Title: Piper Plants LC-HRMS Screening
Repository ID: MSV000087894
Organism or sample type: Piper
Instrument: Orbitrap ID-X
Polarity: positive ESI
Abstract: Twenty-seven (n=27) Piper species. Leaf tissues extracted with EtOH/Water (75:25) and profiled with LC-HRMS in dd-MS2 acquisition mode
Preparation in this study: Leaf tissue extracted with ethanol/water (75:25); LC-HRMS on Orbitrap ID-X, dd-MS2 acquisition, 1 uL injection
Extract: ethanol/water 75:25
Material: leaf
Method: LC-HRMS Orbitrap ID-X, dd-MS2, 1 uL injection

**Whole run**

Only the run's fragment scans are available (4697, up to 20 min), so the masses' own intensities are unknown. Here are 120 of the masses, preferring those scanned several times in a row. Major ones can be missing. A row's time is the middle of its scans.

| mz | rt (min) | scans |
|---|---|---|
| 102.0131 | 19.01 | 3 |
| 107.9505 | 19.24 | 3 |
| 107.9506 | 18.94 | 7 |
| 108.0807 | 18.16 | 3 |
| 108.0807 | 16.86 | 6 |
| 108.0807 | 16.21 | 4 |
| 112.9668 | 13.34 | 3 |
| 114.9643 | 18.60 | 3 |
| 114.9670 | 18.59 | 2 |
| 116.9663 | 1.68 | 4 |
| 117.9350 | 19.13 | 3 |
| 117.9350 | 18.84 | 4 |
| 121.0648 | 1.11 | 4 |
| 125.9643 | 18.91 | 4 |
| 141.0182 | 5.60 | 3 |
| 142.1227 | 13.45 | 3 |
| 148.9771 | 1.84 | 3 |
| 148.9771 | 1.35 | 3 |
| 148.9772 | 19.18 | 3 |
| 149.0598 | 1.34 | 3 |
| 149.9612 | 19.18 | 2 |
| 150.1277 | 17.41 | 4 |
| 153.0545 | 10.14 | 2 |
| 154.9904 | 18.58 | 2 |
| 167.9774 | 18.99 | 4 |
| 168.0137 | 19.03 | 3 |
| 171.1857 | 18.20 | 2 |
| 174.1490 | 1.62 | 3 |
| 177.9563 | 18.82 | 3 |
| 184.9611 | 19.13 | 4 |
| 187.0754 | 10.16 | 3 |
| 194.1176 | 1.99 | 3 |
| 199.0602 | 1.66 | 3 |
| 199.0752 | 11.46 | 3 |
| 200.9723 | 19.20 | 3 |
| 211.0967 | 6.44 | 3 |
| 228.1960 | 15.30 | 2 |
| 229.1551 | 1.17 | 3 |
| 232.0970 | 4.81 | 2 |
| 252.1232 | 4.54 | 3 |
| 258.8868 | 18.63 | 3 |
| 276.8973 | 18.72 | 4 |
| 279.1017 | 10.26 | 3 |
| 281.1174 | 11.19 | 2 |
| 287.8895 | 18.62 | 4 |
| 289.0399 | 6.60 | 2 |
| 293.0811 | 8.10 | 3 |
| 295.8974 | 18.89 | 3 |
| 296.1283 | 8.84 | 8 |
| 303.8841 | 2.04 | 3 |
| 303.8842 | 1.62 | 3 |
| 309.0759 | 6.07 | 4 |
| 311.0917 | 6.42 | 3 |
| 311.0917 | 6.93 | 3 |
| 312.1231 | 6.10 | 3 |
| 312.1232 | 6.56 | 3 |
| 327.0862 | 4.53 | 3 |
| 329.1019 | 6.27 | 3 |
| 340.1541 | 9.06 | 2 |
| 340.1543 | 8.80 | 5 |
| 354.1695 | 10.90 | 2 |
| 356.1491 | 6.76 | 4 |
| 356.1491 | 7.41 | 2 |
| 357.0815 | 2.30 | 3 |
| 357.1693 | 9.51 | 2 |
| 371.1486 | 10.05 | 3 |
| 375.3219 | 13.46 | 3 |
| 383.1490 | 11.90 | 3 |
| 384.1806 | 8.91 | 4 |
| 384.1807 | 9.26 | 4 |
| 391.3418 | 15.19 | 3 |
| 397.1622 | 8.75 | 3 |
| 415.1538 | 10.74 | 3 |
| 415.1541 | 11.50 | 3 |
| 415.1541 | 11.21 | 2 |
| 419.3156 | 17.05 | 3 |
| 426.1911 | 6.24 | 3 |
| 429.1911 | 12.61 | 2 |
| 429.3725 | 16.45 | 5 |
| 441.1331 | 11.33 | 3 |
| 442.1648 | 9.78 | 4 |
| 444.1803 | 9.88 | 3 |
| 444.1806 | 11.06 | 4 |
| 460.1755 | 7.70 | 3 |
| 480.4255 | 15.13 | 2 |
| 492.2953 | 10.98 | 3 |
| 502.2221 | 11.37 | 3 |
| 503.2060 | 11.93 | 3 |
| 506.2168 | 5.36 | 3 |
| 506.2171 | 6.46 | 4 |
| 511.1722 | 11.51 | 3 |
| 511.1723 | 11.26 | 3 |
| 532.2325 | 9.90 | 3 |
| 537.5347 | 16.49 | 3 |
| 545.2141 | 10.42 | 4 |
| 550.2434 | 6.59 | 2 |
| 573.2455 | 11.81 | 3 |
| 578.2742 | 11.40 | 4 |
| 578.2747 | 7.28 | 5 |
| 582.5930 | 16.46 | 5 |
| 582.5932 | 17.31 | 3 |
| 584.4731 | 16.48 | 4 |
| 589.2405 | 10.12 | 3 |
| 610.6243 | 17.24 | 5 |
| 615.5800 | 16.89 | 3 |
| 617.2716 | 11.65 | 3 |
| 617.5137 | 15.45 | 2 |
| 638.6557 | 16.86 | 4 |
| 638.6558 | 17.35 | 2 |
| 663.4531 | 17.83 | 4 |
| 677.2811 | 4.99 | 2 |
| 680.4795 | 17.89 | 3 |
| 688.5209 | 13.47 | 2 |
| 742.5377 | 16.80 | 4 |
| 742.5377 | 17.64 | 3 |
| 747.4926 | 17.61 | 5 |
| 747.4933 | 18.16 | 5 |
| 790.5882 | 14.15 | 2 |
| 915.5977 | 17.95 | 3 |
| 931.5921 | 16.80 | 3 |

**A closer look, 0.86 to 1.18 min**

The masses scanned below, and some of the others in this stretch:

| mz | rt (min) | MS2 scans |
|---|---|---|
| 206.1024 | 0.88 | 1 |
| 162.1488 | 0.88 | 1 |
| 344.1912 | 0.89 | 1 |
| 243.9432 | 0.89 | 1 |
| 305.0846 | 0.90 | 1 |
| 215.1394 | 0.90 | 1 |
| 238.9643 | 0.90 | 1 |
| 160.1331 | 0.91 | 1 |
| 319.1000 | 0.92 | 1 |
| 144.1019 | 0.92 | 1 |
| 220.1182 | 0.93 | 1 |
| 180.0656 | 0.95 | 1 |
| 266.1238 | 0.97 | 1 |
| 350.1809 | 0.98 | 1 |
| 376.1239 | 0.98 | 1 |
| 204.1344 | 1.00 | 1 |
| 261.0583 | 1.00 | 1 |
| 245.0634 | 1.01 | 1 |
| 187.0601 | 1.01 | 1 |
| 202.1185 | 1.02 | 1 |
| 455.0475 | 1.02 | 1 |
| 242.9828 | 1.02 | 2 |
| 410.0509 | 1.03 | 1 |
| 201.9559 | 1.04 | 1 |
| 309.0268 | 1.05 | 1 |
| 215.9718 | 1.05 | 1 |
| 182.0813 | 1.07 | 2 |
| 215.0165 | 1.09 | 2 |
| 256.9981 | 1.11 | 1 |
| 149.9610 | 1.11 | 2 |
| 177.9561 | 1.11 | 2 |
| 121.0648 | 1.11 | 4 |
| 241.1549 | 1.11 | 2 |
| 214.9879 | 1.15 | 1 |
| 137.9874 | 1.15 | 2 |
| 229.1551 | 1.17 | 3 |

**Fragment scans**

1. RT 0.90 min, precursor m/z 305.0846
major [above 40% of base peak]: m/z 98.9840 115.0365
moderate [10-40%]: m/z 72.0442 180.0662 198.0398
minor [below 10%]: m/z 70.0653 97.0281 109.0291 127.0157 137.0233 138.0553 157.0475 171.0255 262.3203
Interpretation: Fragments with one fitting formula: 97.0281 C5H5O2+, 72.0442 C3H6NO+.

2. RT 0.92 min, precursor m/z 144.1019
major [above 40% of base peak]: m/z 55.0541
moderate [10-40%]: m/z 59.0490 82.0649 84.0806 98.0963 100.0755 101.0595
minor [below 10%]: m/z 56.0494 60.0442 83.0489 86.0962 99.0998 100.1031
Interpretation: Composition C7H14NO2+; not identified further. Estimated probability 0.97.
Fragment ions:
  55.0541 = C4H7+ loss of C3H7NO2
  56.0494 = C3H6N+ loss of C4H8O2
  59.0490 = C3H7O+ loss of C4H7NO
  60.0442 = C2H6NO+ loss of C5H8O
  82.0649 = C5H8N+ loss of C2H6O2
  83.0489 = C5H7O+ loss of C2H7NO
  84.0806 = C5H10N+ loss of C2H4O2
  86.0962 = C5H12N+ loss of C2H2O2
  98.0963 = C6H12N+ loss of CH2O2
  100.0755 = C5H10NO+ loss of C2H4O
  101.0595 = C5H9O2+ loss of C2H5N

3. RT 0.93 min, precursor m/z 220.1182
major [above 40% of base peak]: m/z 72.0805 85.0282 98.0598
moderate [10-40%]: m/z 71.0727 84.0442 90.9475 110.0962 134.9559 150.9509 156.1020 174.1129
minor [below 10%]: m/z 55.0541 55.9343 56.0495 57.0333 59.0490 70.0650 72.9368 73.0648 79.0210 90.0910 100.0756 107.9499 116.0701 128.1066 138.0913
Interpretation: Likely formula C9H17NO5 ([M+H]+, ion C9H18NO5+). Estimated probability 0.96. Class: Carboxylic acids and derivatives.
Fragment ions:
  55.0541 = C4H7+
  56.0495 = C3H6N+
  57.0333 = C3H5O+
  59.0490 = C3H7O+
  70.0650 = C4H8N+
  72.0805 = C4H10N+
  73.0648 = C4H9O+
  84.0442 = C4H6NO+
  85.0282 = C4H5O2+
  90.0910 = C4H12NO+
  98.0598 = C5H8NO+
  100.0756 = C5H10NO+
  110.0962 = C7H12N+
  116.0701 = C5H10NO2+
  128.1066 = C7H14NO+ loss of C2H4O4
  138.0913 = C8H12NO+
  156.1020 = C8H14NO2+ loss of CH2O2 + H2O
  174.1129 = C8H16NO3+ loss of CH2O2

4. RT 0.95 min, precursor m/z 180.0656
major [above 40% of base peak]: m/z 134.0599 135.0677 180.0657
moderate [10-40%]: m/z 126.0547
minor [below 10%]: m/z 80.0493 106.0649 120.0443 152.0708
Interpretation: Likely formula C9H9NO3 ([M+H]+, ion C9H10NO3+). Estimated probability 0.87.
Fragment ions:
  80.0493 = C5H6N+
  106.0649 = C7H8N+ loss of C2H2O3
  120.0443 = C7H6NO+ loss of C2H4O2
  126.0547 = C6H8NO2+ loss of C3H2O
  134.0599 = C8H8NO+ loss of CH2O2
  135.0677 = C8H9NO+•
  152.0708 = C8H10NO2+ loss of CO
  180.0657 = C9H10NO3+ precursor

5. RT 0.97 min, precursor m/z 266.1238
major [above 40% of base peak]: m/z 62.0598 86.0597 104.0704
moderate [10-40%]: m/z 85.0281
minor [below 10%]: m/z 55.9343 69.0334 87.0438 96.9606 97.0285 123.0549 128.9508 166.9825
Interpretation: Likely formula C10H19NO7 ([M+H]+, ion C10H20NO7+). Estimated probability 0.98. Class: Organooxygen compounds.
Chance of each structure for C10H19NO7 [M+H]+:
  CC(=O)NCCOC1OC(CO)C(O)C(O)C1O (in silico) (0.13)
  something else (0.87)
Fragment ions:
  62.0598 = C2H8NO+
  69.0334 = C4H5O+
  85.0281 = C4H5O2+
  86.0597 = C4H8NO+
  87.0438 = C4H7O2+
  97.0285 = C5H5O2+
  104.0704 = C4H10NO2+

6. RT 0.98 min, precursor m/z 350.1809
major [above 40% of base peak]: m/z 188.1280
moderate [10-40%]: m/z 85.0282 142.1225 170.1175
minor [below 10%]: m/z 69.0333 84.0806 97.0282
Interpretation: Likely formula C15H27NO8 ([M+H]+, ion C15H28NO8+). Estimated probability 0.75.
Fragment ions:
  69.0333 = C4H5O+
  84.0806 = C5H10N+
  85.0282 = C4H5O2+
  97.0282 = C5H5O2+
  142.1225 = C8H16NO+
  170.1175 = C9H16NO2+
  188.1280 = C9H18NO3+

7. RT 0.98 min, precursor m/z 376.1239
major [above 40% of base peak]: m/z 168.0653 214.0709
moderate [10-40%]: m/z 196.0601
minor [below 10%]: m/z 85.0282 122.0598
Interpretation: Composition C15H22NO10+; not identified further. Estimated probability 0.99.
Fragment ions:
  85.0282 = C4H5O2+
  122.0598 = C7H8NO+
  168.0653 = C8H10NO3+
  196.0601 = C9H10NO4+
  214.0709 = C9H12NO5+

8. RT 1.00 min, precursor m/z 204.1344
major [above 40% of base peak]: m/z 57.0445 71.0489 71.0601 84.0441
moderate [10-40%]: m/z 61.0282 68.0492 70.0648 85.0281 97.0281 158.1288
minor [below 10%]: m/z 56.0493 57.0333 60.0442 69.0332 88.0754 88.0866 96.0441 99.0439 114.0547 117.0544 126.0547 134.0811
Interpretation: Likely formula C8H17N3O3 ([M+H]+, ion C8H18N3O3+). Estimated probability 0.95. Class: Hydroxy acids and derivatives.
Chance of each structure for C8H17N3O3 [M+H]+:
  CN=C(NC)NCCCC(O)C(=O)O (in silico) (0.19)
  something else (0.81)
Fragment ions:
  56.0493 = C3H6N+
  57.0333 = C3H5O+
  57.0445 = C2H5N2+
  60.0442 = C2H6NO+
  61.0282 = C2H5O2+
  68.0492 = C4H6N+
  69.0332 = C4H5O+
  70.0648 = C4H8N+
  71.0489 = C4H7O+
  71.0601 = C3H7N2+
  84.0441 = C4H6NO+
  85.0281 = C4H5O2+
  88.0754 = C4H10NO+
  88.0866 = C3H10N3+
  96.0441 = C5H6NO+
  97.0281 = C5H5O2+
  99.0439 = C5H7O2+
  114.0547 = C5H8NO2+ loss of C3H10N2O
  117.0544 = C5H9O3+ loss of C3H9N3
  126.0547 = C6H8NO2+
  134.0811 = C5H12NO3+ loss of C3H6N2
  158.1288 = C7H16N3O+ loss of CH2O2

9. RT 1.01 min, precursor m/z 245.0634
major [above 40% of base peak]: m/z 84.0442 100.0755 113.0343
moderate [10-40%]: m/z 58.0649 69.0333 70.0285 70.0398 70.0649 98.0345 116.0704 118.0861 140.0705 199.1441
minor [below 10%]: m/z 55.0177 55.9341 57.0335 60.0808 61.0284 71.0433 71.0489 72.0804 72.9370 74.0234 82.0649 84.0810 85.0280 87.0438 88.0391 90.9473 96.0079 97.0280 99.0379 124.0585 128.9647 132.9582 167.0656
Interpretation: Fragments with one fitting formula: 140.0705 C7H10NO2+, 113.0343 C4H5N2O2+, 98.0345 C3H4N3O+, 97.0280 C5H5O2+, 96.0079 C4H2NO2+, 88.0391 C3H6NO2+, 87.0438 C4H7O2+, 85.0280 C4H5O2+, 84.0442 C4H6NO+, 82.0649 C5H8N+, 74.0234 C2H4NO2+, 71.0489 C4H7O+, 70.0649 C4H8N+, 70.0398 C2H4N3+, 70.0285 C3H4NO+, 69.0333 C4H5O+, 61.0284 C2H5O2+, 58.0649 C3H8N+, 57.0335 C3H5O+, 55.0177 C3H3O+.

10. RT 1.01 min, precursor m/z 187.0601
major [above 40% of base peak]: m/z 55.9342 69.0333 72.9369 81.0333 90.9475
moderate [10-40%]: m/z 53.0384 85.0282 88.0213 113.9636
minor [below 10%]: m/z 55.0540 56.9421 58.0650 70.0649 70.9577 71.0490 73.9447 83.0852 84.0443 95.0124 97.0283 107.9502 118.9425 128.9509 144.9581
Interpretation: Tentative composition C8H11O5+. This ion alone may not settle the call. Some main peaks are unassigned, so the spectrum may be mixed.

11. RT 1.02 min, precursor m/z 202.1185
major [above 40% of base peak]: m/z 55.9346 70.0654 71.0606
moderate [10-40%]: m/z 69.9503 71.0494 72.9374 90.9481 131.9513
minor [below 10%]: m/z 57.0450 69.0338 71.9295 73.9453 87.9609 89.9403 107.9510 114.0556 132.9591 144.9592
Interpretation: Likely formula C8H15N3O3 ([M+H]+, ion C8H16N3O3+). Estimated probability 0.83. Class: Carboxylic acids and derivatives.
Chance of each structure for C8H15N3O3 [M+H]+:
  2-Oxo-5-(3,3-dimethylguanidine-1-yl)pentanoic acid, CN(C)C(N)=NCCCC(=O)C(=O)O (0.42)
  5-(3,3'-dimethylguanidino)-2-oxopentanoate, CN=C(NC)NCCCC(=O)C(=O)O (0.23)
  something else (0.35)
Fragment ions:
  57.0450 = C2H5N2+
  69.0338 = C4H5O+
  70.0654 = C4H8N+
  71.0494 = C4H7O+
  71.0606 = C3H7N2+
  114.0556 = C5H8NO2+ loss of C3H8N2O

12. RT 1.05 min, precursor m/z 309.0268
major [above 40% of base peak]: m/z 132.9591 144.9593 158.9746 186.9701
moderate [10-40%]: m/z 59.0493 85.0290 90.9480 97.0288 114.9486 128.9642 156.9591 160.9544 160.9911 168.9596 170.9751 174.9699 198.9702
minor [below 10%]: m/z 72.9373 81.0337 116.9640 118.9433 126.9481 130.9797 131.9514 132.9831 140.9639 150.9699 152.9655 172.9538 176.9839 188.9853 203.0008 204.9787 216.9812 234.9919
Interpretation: Likely inorganic or metal-containing ion. Estimated probability 0.65.

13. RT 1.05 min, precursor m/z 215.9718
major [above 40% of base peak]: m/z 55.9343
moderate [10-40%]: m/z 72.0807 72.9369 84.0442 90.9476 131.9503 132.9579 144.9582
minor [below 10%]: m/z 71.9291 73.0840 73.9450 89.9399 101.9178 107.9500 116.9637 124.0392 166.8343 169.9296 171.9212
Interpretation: Likely inorganic or metal-containing ion. Estimated probability 0.65.

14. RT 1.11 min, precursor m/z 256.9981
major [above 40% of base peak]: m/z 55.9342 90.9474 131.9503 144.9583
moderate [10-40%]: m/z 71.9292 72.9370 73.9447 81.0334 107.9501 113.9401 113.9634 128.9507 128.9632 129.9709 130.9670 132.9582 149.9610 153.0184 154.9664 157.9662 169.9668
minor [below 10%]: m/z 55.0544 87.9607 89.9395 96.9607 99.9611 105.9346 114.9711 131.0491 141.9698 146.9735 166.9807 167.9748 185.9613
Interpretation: Likely inorganic or metal-containing ion. Estimated probability 0.80.

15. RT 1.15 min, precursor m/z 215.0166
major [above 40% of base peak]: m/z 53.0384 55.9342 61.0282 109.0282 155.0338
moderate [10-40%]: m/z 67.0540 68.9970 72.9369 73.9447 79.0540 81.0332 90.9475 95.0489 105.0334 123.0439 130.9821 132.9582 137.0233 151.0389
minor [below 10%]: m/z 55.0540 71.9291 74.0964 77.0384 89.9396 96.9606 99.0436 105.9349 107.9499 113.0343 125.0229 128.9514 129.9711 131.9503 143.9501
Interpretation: Fragments with one fitting formula: 155.0338 C7H7O4+, 125.0229 C6H5O3+, 109.0282 C6H5O2+, 81.0332 C5H5O+, 77.0384 C6H5+, 61.0282 C2H5O2+, 53.0384 C4H5+.

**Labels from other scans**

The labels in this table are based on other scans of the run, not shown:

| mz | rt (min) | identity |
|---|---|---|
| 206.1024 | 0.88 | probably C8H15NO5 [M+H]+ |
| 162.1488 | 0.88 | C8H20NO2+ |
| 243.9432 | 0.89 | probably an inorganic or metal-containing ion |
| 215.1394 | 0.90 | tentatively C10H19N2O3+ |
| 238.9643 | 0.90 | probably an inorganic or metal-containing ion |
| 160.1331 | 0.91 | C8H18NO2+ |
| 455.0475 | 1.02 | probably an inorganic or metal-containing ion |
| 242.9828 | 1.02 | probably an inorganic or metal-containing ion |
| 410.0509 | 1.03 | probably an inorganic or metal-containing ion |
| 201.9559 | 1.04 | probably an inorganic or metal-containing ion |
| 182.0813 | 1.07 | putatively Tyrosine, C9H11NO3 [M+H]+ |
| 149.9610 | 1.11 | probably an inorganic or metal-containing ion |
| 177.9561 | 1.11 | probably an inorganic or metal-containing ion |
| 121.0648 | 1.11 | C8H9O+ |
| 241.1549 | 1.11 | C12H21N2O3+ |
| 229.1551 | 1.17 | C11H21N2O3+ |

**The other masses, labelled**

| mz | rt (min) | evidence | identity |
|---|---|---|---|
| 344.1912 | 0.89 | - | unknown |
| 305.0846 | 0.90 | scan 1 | unknown |
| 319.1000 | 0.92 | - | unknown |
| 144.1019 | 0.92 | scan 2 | C7H14NO2+ |
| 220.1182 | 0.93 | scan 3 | probably C9H17NO5 [M+H]+ |
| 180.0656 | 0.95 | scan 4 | probably C9H9NO3 [M+H]+ |
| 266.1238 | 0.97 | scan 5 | probably C10H19NO7 [M+H]+ |
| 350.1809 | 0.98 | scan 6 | probably C15H27NO8 [M+H]+ |
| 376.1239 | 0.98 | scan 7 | C15H22NO10+ |
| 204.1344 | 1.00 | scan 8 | probably C8H17N3O3 [M+H]+ |
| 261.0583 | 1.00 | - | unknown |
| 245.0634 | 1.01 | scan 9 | unknown |
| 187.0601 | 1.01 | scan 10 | tentatively C8H11O5+ (the spectrum may be mixed) |
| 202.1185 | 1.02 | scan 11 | probably C8H15N3O3 [M+H]+ |
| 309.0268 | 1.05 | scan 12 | probably an inorganic or metal-containing ion |
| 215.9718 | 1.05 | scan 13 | probably an inorganic or metal-containing ion |
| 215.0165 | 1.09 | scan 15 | unknown |
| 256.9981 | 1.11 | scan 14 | probably an inorganic or metal-containing ion |
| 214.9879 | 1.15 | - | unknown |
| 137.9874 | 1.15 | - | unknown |